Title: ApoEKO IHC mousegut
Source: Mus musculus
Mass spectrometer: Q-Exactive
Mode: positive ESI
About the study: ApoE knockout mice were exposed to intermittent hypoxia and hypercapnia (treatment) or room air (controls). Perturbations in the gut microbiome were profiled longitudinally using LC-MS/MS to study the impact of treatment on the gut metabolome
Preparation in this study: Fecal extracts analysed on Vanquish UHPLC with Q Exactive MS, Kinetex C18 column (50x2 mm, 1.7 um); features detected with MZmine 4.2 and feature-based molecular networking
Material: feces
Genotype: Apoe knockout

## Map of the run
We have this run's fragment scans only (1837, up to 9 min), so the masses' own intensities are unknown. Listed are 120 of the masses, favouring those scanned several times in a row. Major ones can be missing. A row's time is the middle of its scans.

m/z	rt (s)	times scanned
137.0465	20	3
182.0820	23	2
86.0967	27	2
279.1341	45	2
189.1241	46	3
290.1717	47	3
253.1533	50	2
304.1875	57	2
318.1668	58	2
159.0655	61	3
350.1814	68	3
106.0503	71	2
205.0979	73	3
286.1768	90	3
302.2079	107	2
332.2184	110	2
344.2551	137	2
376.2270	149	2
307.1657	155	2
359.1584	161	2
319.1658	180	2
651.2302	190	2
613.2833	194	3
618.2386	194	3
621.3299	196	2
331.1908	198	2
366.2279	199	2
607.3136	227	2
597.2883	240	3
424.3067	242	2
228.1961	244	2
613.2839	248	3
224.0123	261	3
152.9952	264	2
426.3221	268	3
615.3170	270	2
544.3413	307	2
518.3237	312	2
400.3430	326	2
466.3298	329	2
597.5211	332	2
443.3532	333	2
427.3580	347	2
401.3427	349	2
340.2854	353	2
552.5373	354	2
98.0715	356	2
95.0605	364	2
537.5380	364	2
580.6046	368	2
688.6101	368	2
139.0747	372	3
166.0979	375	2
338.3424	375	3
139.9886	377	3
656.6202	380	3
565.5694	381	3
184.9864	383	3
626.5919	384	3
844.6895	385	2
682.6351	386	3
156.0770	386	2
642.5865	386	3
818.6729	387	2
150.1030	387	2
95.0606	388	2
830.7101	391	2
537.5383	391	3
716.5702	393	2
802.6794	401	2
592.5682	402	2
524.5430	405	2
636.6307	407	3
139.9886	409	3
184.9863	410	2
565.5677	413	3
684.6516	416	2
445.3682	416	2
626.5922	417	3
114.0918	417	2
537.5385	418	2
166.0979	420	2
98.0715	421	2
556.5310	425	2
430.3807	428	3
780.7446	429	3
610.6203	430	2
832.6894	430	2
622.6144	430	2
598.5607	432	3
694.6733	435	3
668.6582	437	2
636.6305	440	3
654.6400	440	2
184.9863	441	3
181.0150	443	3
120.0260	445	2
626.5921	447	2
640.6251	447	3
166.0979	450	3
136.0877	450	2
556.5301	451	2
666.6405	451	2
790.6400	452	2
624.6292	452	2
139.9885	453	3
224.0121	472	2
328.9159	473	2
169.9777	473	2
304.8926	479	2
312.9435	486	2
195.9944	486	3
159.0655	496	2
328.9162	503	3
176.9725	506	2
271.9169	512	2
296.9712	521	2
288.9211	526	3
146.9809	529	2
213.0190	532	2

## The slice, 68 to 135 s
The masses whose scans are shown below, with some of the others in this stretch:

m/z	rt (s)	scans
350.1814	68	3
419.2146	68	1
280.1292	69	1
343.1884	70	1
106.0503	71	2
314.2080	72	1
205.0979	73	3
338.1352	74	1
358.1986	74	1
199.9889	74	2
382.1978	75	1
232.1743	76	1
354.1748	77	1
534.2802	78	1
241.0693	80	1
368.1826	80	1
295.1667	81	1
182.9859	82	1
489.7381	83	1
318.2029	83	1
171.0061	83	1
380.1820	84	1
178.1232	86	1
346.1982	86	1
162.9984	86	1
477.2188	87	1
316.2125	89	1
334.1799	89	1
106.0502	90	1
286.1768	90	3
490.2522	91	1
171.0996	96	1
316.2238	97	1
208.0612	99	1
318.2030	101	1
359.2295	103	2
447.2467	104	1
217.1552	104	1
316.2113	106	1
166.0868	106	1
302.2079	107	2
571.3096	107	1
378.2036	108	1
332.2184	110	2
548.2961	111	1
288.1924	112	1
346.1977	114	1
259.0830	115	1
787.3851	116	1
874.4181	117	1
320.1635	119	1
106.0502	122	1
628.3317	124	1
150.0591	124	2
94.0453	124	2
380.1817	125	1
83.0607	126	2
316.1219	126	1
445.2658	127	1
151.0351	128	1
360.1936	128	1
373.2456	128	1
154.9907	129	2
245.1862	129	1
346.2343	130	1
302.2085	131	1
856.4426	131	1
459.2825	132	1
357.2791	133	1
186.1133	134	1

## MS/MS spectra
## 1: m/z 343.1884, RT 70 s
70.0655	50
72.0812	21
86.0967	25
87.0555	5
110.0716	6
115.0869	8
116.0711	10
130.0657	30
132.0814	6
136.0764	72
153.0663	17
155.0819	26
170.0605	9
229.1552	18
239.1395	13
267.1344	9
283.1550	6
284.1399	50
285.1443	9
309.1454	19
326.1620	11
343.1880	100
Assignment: Tentatively NC(N)=NCCCC1NC(=O)C(Cc2c[nH]c3ccccc23)NC1=O or a related isomer (C17H22N6O2, [M+H]+). This scan alone may not settle the call. (p = 0.51).
Peak assignments: 343.1880 C17H23N6O2+ precursor; 326.1620 C17H20N5O2+ (loss of NH3); 284.1399 C16H18N3O2+ (loss of CH5N3); 283.1550 C16H19N4O+ (loss of CH4N2O); 239.1395 C10H17N5O2+•; 170.0605 C11H8NO+ (loss of C6H15N5O); 155.0819 C7H11N2O2+ (loss of C10H12N4); 153.0663 C7H9N2O2+ (loss of C10H14N4); 136.0764 C8H10NO+; 132.0814 C9H10N+; 130.0657 C9H8N+; 116.0711 C5H10NO2+; 115.0869 C5H11N2O+; 110.0716 C5H8N3+; 87.0555 C3H7N2O+; 86.0967 C5H12N+; 72.0812 C4H10N+; 70.0655 C4H8N+

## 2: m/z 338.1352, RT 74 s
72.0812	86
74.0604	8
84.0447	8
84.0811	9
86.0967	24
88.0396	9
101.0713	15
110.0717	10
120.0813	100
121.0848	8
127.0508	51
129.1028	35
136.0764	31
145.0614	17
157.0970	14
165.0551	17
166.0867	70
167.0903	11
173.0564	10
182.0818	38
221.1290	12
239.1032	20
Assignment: [M+H]+ of C15H19N3O6; probably Gly-Asp-Phe, NCC(=O)NC(CC(=O)O)C(=O)NC(Cc1ccccc1)C(=O)O or a near isomer. (p = 0.70).
Peak assignments: 239.1032 C11H15N2O4+ (loss of C4H5NO2); 221.1290 C12H17N2O2+ (loss of C3H3NO4); 182.0818 C9H12NO3+ (loss of C6H8N2O3); 173.0564 C6H9N2O4+ (loss of C9H11NO2); 166.0867 C9H12NO2+ (loss of C6H8N2O4); 165.0551 C9H9O3+ (loss of C6H11N3O3); 157.0970 C7H13N2O2+ (loss of C8H7NO4); 145.0614 C5H9N2O3+ (loss of C10H11NO3); 136.0764 C8H10NO+; 129.1028 C6H13N2O+; 127.0508 C5H7N2O2+; 120.0813 C8H10N+; 110.0717 C5H8N3+; 101.0713 C4H9N2O+; 88.0396 C3H6NO2+; 86.0967 C5H12N+; 84.0811 C5H10N+; 84.0447 C4H6NO+; 74.0604 C3H8NO+; 72.0812 C4H10N+

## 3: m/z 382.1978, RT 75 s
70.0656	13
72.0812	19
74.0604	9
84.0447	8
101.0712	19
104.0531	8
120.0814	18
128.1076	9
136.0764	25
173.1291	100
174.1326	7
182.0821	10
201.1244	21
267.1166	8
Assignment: Tentatively Thr-Val-Tyr, CC(C)C(NC(=O)C(N)C(C)O)C(=O)NC(Cc1ccc(O)cc1)C(=O)O or a related isomer (C18H27N3O6, [M+H]+). (p = 0.52).
Candidates for C18H27N3O6 [M+H]+, with the chance of each: Thr-Val-Tyr, CC(C)C(NC(=O)C(N)C(C)O)C(=O)NC(Cc1ccc(O)cc1)C(=O)O (20%); Val-Thr-Tyr, CC(C)C(N)C(=O)NC(C(=O)NC(Cc1ccc(O)cc1)C(=O)O)C(C)O (5%); Ser-Ile-Tyr, CCC(C)C(NC(=O)C(N)CO)C(=O)NC(Cc1ccc(O)cc1)C(=O)O (5%); other (70%)
Peak assignments: 201.1244 C9H17N2O3+ (loss of C9H11NO3); 182.0821 C9H12NO3+; 173.1291 C8H17N2O2+; 136.0764 C8H10NO+; 128.1076 C7H14NO+; 120.0814 C8H10N+; 101.0712 C4H9N2O+; 84.0447 C4H6NO+; 74.0604 C3H8NO+; 72.0812 C4H10N+; 70.0656 C4H8N+

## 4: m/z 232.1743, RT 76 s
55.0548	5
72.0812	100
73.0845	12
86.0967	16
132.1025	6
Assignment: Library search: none. Tentative formulas, best first: C12H26NOS+, score 0.29. Small ions: 86.0967 C5H12N+, 72.0812 C4H10N+, 55.0548 C4H7+.

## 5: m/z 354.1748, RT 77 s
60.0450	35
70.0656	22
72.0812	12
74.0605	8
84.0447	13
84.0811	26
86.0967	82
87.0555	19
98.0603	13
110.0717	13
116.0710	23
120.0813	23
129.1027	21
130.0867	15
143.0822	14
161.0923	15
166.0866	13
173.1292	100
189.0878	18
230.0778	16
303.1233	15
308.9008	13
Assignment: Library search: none. No confident formula. Small ions: 173.1292 C8H17N2O2+, 161.0923 C6H13N2O3+, 143.0822 C6H11N2O2+, 130.0867 C6H12NO2+, 129.1027 C6H13N2O+, 120.0813 C8H10N+, 116.0710 C5H10NO2+, 110.0717 C5H8N3+, 98.0603 C5H8NO+, 87.0555 C3H7N2O+, 86.0967 C5H12N+, 84.0811 C5H10N+, 84.0447 C4H6NO+, 74.0605 C3H8NO+, 72.0812 C4H10N+, 70.0656 C4H8N+, 60.0450 C2H6NO+.

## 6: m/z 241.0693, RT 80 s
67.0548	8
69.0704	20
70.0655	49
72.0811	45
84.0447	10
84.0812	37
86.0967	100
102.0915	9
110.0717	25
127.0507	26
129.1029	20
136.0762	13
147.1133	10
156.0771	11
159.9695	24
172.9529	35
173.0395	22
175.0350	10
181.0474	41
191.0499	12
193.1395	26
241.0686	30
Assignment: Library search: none. No confident formula. Mass differences fit C2H4O2 to 181.0474. Small ions: 136.0762 C8H10NO+, 110.0717 C5H8N3+, 84.0447 C4H6NO+, 70.0655 C4H8N+, 69.0704 C5H9+, 67.0548 C5H7+.

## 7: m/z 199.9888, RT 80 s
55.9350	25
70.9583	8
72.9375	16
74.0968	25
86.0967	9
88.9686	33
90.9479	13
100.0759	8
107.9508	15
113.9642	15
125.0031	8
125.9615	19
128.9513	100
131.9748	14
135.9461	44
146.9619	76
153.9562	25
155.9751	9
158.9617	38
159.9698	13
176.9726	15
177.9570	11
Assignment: Likely inorganic or metal-containing ion. (p = 0.80)

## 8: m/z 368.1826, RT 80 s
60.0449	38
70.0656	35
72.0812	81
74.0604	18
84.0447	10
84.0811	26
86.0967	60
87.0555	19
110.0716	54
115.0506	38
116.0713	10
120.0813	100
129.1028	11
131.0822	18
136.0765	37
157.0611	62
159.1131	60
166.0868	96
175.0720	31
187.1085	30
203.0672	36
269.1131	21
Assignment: Tentatively Ser-Val-Tyr, CC(C)C(NC(=O)C(N)CO)C(=O)NC(Cc1ccc(O)cc1)C(=O)O or a related isomer (C17H25N3O6, [M+H]+). (p = 0.52).
Candidates for C17H25N3O6 [M+H]+, with the chance of each: Ser-Val-Tyr, CC(C)C(NC(=O)C(N)CO)C(=O)NC(Cc1ccc(O)cc1)C(=O)O (28%); Val-Ser-Tyr, CC(C)C(N)C(=O)NC(CO)C(=O)NC(Cc1ccc(O)cc1)C(=O)O (5%); other (67%)
Peak assignments: 269.1131 C12H17N2O5+ (loss of C5H9NO); 203.0672 C7H11N2O5+ (loss of C10H15NO); 187.1085 C8H15N2O3+ (loss of C9H11NO3); 175.0720 C6H11N2O4+ (loss of C11H15NO2); 166.0868 C9H12NO2+; 159.1131 C7H15N2O2+; 157.0611 C6H9N2O3+; 136.0765 C8H10NO+; 131.0822 C5H11N2O2+; 129.1028 C6H13N2O+; 120.0813 C8H10N+; 116.0713 C5H10NO2+; 115.0506 C4H7N2O2+; 110.0716 C5H8N3+; 87.0555 C3H7N2O+; 86.0967 C5H12N+; 84.0811 C5H10N+; 84.0447 C4H6NO+; 74.0604 C3H8NO+; 72.0812 C4H10N+; 70.0656 C4H8N+; 60.0449 C2H6NO+

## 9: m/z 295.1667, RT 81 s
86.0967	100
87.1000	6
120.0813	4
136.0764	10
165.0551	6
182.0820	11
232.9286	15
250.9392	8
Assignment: [M+H]+ of C15H22N2O4; probably H-Leu-Tyr-OH, CC(C)CC(N)C(=O)NC(Cc1ccc(O)cc1)C(=O)O or a near isomer. (p = 0.88). Class: Carboxylic acids and derivatives.
Candidates for C15H22N2O4 [M+H]+, with the chance of each: H-Leu-Tyr-OH, CC(C)CC(N)C(=O)NC(Cc1ccc(O)cc1)C(=O)O (21%); Ile-Tyr, CCC(C)C(N)C(=O)NC(Cc1ccc(O)cc1)C(=O)O (14%); other (65%)
Peak assignments: 182.0820 C9H12NO3+ (loss of C6H11NO); 165.0551 C9H9O3+ (loss of C6H14N2O); 136.0764 C8H10NO+ (loss of C7H13NO3); 120.0813 C8H10N+ (loss of C7H13NO4); 86.0967 C5H12N+

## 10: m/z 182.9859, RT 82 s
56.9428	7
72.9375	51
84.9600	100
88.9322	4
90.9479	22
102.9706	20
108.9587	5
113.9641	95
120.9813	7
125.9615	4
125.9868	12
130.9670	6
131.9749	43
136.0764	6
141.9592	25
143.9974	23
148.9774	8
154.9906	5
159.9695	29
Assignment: Likely inorganic or metal-containing ion. (p = 0.80)

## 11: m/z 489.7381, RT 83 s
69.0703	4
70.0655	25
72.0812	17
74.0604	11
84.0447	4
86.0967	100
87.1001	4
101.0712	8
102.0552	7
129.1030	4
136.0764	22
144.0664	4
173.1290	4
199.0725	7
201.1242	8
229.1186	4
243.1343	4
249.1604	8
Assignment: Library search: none. No confident formula. Small ions: 136.0764 C8H10NO+, 102.0552 C4H8NO2+, 101.0712 C4H9N2O+, 86.0967 C5H12N+, 74.0604 C3H8NO+, 72.0812 C4H10N+, 70.0655 C4H8N+.

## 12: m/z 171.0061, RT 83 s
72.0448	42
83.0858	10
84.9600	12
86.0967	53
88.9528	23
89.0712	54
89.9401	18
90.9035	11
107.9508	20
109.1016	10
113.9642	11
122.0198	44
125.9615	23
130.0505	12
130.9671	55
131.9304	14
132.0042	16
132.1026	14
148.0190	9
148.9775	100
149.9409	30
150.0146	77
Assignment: Likely inorganic or metal-containing ion. This scan alone may not settle the call. (p = 0.78)

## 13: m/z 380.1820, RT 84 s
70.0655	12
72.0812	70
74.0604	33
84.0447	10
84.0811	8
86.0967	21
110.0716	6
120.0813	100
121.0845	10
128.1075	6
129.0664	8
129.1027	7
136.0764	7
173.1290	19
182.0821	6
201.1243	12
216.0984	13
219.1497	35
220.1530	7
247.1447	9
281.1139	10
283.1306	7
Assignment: [M+H]+ of C18H25N3O6; probably Val-Phe-Asp, CC(C)C(N)C(=O)NC(Cc1ccccc1)C(=O)NC(CC(=O)O)C(=O)O or a near isomer. (p = 0.71).
Peak assignments: 283.1306 C13H19N2O5+ (loss of C5H7NO); 281.1139 C13H17N2O5+ (loss of C5H9NO); 247.1447 C14H19N2O2+ (loss of C4H7NO4); 219.1497 C13H19N2O+ (loss of C5H7NO5); 216.0984 C8H14N3O4+ (loss of C10H12O2); 201.1243 C9H17N2O3+ (loss of C9H9NO3); 182.0821 C9H12NO3+ (loss of C9H14N2O3); 173.1290 C8H17N2O2+; 136.0764 C8H10NO+; 129.1027 C6H13N2O+; 129.0664 C5H9N2O2+; 128.1075 C7H14NO+; 120.0813 C8H10N+; 110.0716 C5H8N3+; 86.0967 C5H12N+; 84.0811 C5H10N+; 84.0447 C4H6NO+; 74.0604 C3H8NO+; 72.0812 C4H10N+; 70.0655 C4H8N+

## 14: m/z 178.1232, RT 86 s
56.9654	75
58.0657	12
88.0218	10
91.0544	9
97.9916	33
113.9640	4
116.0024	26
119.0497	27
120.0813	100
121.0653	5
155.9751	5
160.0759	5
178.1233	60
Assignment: Ion formula probably C11H16NO+. (p = 0.60).
Candidates for C11H15NO [M+H]+, with the chance of each: 4-anilinopentan-2-one, CC(=O)CC(C)Nc1ccccc1 (50%); other (50%)
Peak assignments: 178.1233 C11H16NO+ precursor; 121.0653 C8H9O+ (loss of C3H7N); 120.0813 C8H10N+ (loss of C3H6O); 119.0497 C8H7O+ (loss of C3H9N); 91.0544 C7H7+ (loss of C4H9NO); 58.0657 C3H8N+ (loss of C8H8O)

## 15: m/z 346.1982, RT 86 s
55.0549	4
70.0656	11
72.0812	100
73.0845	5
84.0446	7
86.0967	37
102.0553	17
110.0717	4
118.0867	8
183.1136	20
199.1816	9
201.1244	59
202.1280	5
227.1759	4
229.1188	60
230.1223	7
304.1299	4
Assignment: C15H28N3O6+; most likely C15H27N3O6 as [M+H]+. No structure assigned. (p = 0.99).
Candidates for C15H27N3O6 [M+H]+, with the chance of each: Val-Glu-Val, CC(C)C(N)C(=O)NC(CCC(=O)O)C(=O)NC(C(=O)O)C(C)C (28%); Glu-Val-Val, CC(C)C(NC(=O)C(NC(=O)C(N)CCC(=O)O)C(C)C)C(=O)O (10%); other (62%)
Peak assignments: 229.1188 C10H17N2O4+ (loss of C5H11NO2); 227.1759 C12H23N2O2+ (loss of C3H5NO4); 201.1244 C9H17N2O3+ (loss of C6H11NO3); 199.1816 C11H23N2O+ (loss of C4H5NO5); 183.1136 C9H15N2O2+ (loss of C6H13NO4); 118.0867 C5H12NO2+; 110.0717 C5H8N3+; 102.0553 C4H8NO2+; 86.0967 C5H12N+; 84.0446 C4H6NO+; 72.0812 C4H10N+; 70.0656 C4H8N+; 55.0549 C4H7+

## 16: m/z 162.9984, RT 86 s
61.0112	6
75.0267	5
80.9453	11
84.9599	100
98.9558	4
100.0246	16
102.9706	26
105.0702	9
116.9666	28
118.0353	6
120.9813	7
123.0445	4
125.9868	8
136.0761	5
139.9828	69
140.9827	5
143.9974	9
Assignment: Likely inorganic or metal-containing ion. (p = 0.80)

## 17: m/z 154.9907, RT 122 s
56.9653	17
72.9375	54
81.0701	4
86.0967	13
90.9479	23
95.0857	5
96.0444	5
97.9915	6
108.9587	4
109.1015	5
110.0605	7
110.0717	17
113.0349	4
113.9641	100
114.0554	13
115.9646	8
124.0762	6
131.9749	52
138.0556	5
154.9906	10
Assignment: Reads as iron adduct ion (FeC4H7N2O+). (p = 0.96)

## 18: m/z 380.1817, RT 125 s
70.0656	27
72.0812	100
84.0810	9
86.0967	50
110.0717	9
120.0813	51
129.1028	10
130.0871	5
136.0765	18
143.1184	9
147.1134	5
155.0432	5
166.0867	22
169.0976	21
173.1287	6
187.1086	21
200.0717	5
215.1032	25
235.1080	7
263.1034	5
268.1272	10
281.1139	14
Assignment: Tentatively Val-Asp-Phe, CC(C)C(N)C(=O)NC(CC(=O)O)C(=O)NC(Cc1ccccc1)C(=O)O or a related isomer (C18H25N3O6, [M+H]+). (p = 0.57).
Peak assignments: 281.1139 C13H17N2O5+ (loss of C5H9NO); 263.1034 C13H15N2O4+ (loss of C5H11NO2); 235.1080 C12H15N2O3+ (loss of C6H11NO3); 215.1032 C9H15N2O4+ (loss of C9H11NO2); 200.0717 C12H10NO2+ (loss of C6H16N2O4); 187.1086 C8H15N2O3+ (loss of C10H11NO3); 173.1287 C8H17N2O2+; 169.0976 C8H13N2O2+; 166.0867 C9H12NO2+; 147.1134 C6H15N2O2+; 143.1184 C7H15N2O+; 136.0765 C8H10NO+; 130.0871 C6H12NO2+; 129.1028 C6H13N2O+; 120.0813 C8H10N+; 110.0717 C5H8N3+; 86.0967 C5H12N+; 84.0810 C5H10N+; 72.0812 C4H10N+; 70.0656 C4H8N+

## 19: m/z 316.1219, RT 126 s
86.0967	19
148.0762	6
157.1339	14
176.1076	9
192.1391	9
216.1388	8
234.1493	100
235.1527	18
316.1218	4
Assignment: Ion formula probably C14H22NO5S+. (p = 0.58).
Peak assignments: 316.1218 C14H22NO5S+ precursor; 234.1493 C14H20NO2+ (loss of H2O3S); 216.1388 C14H18NO+; 192.1391 C12H18NO+ (loss of C2H4O4S); 176.1076 C11H14NO+ (loss of C3H8O4S); 148.0762 C9H10NO+ (loss of C5H12O4S); 86.0967 C5H12N+

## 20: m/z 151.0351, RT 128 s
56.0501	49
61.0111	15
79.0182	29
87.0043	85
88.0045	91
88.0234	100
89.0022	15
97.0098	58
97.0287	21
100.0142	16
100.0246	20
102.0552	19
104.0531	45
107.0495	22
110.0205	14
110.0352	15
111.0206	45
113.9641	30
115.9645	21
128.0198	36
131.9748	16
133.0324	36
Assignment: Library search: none. No confident formula. Small ions: 97.0287 C5H5O2+.

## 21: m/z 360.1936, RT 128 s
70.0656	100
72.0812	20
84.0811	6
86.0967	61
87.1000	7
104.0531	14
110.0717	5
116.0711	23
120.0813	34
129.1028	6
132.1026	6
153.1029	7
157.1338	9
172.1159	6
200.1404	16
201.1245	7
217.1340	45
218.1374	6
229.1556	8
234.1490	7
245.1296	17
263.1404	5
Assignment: C19H26N3O4+; most likely C19H25N3O4 as [M+H]+. No structure assigned. (p = 0.86).
Candidates for C19H25N3O4 [M+H]+, with the chance of each: Pro-Phe-Pro, O=C(NC(Cc1ccccc1)C(=O)N1CCCC1C(=O)O)C1CCCN1 (49%); Phe-Pro-Pro, NC(Cc1ccccc1)C(=O)N1CCCC1C(=O)N1CCCC1C(=O)O (6%); other (45%)
Peak assignments: 263.1404 C14H19N2O3+ (loss of C5H7NO); 245.1296 C14H17N2O2+ (loss of C5H9NO2); 234.1490 C14H20NO2+ (loss of C5H6N2O2); 229.1556 C11H21N2O3+ (loss of C8H5NO); 217.1340 C13H17N2O+ (loss of C6H9NO3); 201.1245 C9H17N2O3+ (loss of C10H9NO); 200.1404 C9H18N3O2+ (loss of C10H8O2); 157.1338 C8H17N2O+; 153.1029 C8H13N2O+; 132.1026 C6H14NO2+; 129.1028 C6H13N2O+; 120.0813 C8H10N+; 116.0711 C5H10NO2+; 110.0717 C5H8N3+; 86.0967 C5H12N+; 84.0811 C5H10N+; 72.0812 C4H10N+; 70.0656 C4H8N+

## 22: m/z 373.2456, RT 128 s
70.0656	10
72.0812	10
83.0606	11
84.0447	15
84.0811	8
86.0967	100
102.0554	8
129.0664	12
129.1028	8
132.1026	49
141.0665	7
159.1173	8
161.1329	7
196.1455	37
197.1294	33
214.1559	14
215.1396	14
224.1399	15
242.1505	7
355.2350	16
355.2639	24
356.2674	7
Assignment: Tentatively Gln-Leu-Ile, CCC(C)C(NC(=O)C(CC(C)C)NC(=O)C(N)CCC(N)=O)C(=O)O or a related isomer (C17H32N4O5, [M+H]+). (p = 0.51).
Peak assignments: 355.2350 C17H31N4O4+ (loss of H2O); 242.1505 C11H20N3O3+ (loss of C6H13NO2); 224.1399 C11H18N3O2+ (loss of C6H15NO3); 215.1396 C10H19N2O3+ (loss of C7H14N2O2); 214.1559 C10H20N3O2+ (loss of C7H13NO3); 197.1294 C10H17N2O2+ (loss of C7H16N2O3); 196.1455 C10H18N3O+ (loss of C7H15NO4); 161.1329 C12H17+; 159.1173 C12H15+; 141.0665 C6H9N2O2+; 132.1026 C6H14NO2+; 129.1028 C6H13N2O+; 129.0664 C5H9N2O2+; 102.0554 C4H8NO2+; 86.0967 C5H12N+; 84.0811 C5H10N+; 84.0447 C4H6NO+; 83.0606 C4H7N2+; 72.0812 C4H10N+; 70.0656 C4H8N+

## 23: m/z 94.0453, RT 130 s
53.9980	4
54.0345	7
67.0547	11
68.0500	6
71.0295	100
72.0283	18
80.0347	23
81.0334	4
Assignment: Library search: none. No confident formula.

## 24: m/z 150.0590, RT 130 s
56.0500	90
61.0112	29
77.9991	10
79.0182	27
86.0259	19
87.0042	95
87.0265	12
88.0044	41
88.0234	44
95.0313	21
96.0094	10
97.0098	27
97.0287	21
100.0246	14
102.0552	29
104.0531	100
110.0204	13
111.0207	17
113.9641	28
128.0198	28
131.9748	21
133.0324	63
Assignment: [M+H]+ of C5H11NO2S, probably Methionine, CSCCC(N)C(=O)O.

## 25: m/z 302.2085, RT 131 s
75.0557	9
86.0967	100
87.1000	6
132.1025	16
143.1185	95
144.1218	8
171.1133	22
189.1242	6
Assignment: C14H28N3O4+; most likely C14H27N3O4 as [M+H]+. No structure assigned. (p = 0.99).
Candidates for C14H27N3O4 [M+H]+, with the chance of each: Gly-Ile-Ile, CCC(C)C(NC(=O)C(NC(=O)CN)C(C)CC)C(=O)O (17%); Gly-Leu-Ile, CCC(C)C(NC(=O)C(CC(C)C)NC(=O)CN)C(=O)O (5%); Gly-Ile-Leu, CCC(C)C(NC(=O)CN)C(=O)NC(CC(C)C)C(=O)O (4%); other (74%)
Peak assignments: 189.1242 C8H17N2O3+ (loss of C6H11NO); 171.1133 C8H15N2O2+ (loss of C6H13NO2); 143.1185 C7H15N2O+ (loss of C7H13NO3); 132.1025 C6H14NO2+ (loss of C8H14N2O2); 86.0967 C5H12N+; 75.0557 C2H7N2O+

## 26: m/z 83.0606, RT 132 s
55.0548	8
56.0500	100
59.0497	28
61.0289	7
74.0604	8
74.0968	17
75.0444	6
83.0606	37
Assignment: [M+H]+ of C4H6N2; best candidate, uncertain: Fomepizole, Cc1cn[nH]c1. (p = 0.62).
Candidates for C4H6N2 [M+H]+, with the chance of each: Fomepizole, Cc1cn[nH]c1 (62%); 4-methylimidazole, Cc1cnc[nH]1 (6%); other (32%)
Peak assignments: 83.0606 C4H7N2+ precursor; 56.0500 C3H6N+ (loss of HCN)

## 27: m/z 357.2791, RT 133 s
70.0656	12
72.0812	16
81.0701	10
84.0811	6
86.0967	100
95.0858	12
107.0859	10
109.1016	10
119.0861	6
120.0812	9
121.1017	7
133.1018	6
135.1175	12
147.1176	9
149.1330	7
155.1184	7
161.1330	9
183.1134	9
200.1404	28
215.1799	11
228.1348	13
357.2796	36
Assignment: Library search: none. No confident formula. Small ions: 161.1330 C12H17+, 155.1184 C8H15N2O+, 149.1330 C11H17+, 147.1176 C11H15+, 135.1175 C10H15+, 133.1018 C10H13+, 121.1017 C9H13+, 120.0812 C8H10N+, 119.0861 C9H11+, 109.1016 C8H13+, 107.0859 C8H11+, 95.0858 C7H11+, 86.0967 C5H12N+, 84.0811 C5H10N+, 81.0701 C6H9+, 72.0812 C4H10N+, 70.0656 C4H8N+.

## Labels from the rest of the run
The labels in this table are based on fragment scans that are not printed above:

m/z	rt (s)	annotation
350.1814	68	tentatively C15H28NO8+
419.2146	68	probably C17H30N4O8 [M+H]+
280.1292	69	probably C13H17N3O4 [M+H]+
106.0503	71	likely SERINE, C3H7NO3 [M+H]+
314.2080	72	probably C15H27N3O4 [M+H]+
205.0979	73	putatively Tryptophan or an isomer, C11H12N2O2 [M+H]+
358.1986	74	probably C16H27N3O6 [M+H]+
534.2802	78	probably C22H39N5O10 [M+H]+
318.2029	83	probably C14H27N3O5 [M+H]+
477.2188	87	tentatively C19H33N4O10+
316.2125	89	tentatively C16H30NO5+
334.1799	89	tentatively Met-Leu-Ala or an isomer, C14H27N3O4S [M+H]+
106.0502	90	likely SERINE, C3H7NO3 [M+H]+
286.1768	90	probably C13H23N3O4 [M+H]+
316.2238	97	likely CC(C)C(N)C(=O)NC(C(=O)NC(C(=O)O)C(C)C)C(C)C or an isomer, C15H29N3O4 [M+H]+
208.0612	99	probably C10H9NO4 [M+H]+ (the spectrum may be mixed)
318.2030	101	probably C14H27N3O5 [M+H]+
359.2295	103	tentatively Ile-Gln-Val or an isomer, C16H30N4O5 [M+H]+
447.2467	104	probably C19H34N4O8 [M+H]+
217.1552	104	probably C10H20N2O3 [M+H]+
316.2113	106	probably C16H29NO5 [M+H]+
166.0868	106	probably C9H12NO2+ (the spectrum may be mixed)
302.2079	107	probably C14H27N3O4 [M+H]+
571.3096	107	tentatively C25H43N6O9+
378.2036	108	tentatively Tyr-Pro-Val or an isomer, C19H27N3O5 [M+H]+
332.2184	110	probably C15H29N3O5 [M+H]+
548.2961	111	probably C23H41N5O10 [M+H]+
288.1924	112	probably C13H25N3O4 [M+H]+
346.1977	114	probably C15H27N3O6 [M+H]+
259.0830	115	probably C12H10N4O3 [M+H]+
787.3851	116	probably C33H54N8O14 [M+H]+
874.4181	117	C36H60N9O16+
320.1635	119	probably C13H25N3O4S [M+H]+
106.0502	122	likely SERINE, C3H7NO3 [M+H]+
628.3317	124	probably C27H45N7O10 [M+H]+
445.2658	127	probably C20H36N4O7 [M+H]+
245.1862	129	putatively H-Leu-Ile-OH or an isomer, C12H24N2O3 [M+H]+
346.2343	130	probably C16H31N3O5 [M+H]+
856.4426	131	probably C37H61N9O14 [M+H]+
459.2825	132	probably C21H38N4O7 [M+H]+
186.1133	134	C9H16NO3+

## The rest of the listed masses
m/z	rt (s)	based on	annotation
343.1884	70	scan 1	tentatively NC(N)=NCCCC1NC(=O)C(Cc2c[nH]c3ccccc23)NC1=O or an isomer, C17H22N6O2 [M+H]+
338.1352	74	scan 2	likely Gly-Asp-Phe or an isomer, C15H19N3O6 [M+H]+
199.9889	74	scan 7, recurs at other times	probably an inorganic or metal-containing ion (perhaps background, or a peak's tail)
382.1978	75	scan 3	tentatively Thr-Val-Tyr or an isomer, C18H27N3O6 [M+H]+
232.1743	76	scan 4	unknown
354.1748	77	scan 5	unknown
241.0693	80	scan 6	unknown
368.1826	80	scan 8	tentatively Ser-Val-Tyr or an isomer, C17H25N3O6 [M+H]+
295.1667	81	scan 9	likely H-Leu-Tyr-OH or an isomer, C15H22N2O4 [M+H]+
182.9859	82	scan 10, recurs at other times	probably an inorganic or metal-containing ion (perhaps background, or a peak's tail)
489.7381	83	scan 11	unknown
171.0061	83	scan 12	probably an inorganic or metal-containing ion
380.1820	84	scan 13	likely Val-Phe-Asp or an isomer, C18H25N3O6 [M+H]+
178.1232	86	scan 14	tentatively C11H16NO+
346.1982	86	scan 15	probably C15H27N3O6 [M+H]+
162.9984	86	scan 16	probably an inorganic or metal-containing ion
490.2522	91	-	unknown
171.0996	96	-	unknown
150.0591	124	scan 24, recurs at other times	likely Methionine, C5H11NO2S [M+H]+ (perhaps background, or a peak's tail)
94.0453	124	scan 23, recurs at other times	unknown (perhaps background, or a peak's tail)
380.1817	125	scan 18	tentatively Val-Asp-Phe or an isomer, C18H25N3O6 [M+H]+
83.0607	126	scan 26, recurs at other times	tentatively Fomepizole, C4H6N2 [M+H]+ (perhaps background, or a peak's tail)
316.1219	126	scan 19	tentatively C14H22NO5S+
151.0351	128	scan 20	unknown
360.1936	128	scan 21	probably C19H25N3O4 [M+H]+
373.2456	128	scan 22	tentatively Gln-Leu-Ile or an isomer, C17H32N4O5 [M+H]+
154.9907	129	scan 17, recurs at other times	probably an iron adduct ion (perhaps background, or a peak's tail)
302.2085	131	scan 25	probably C14H27N3O4 [M+H]+
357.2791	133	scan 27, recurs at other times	unknown (perhaps background, or a peak's tail)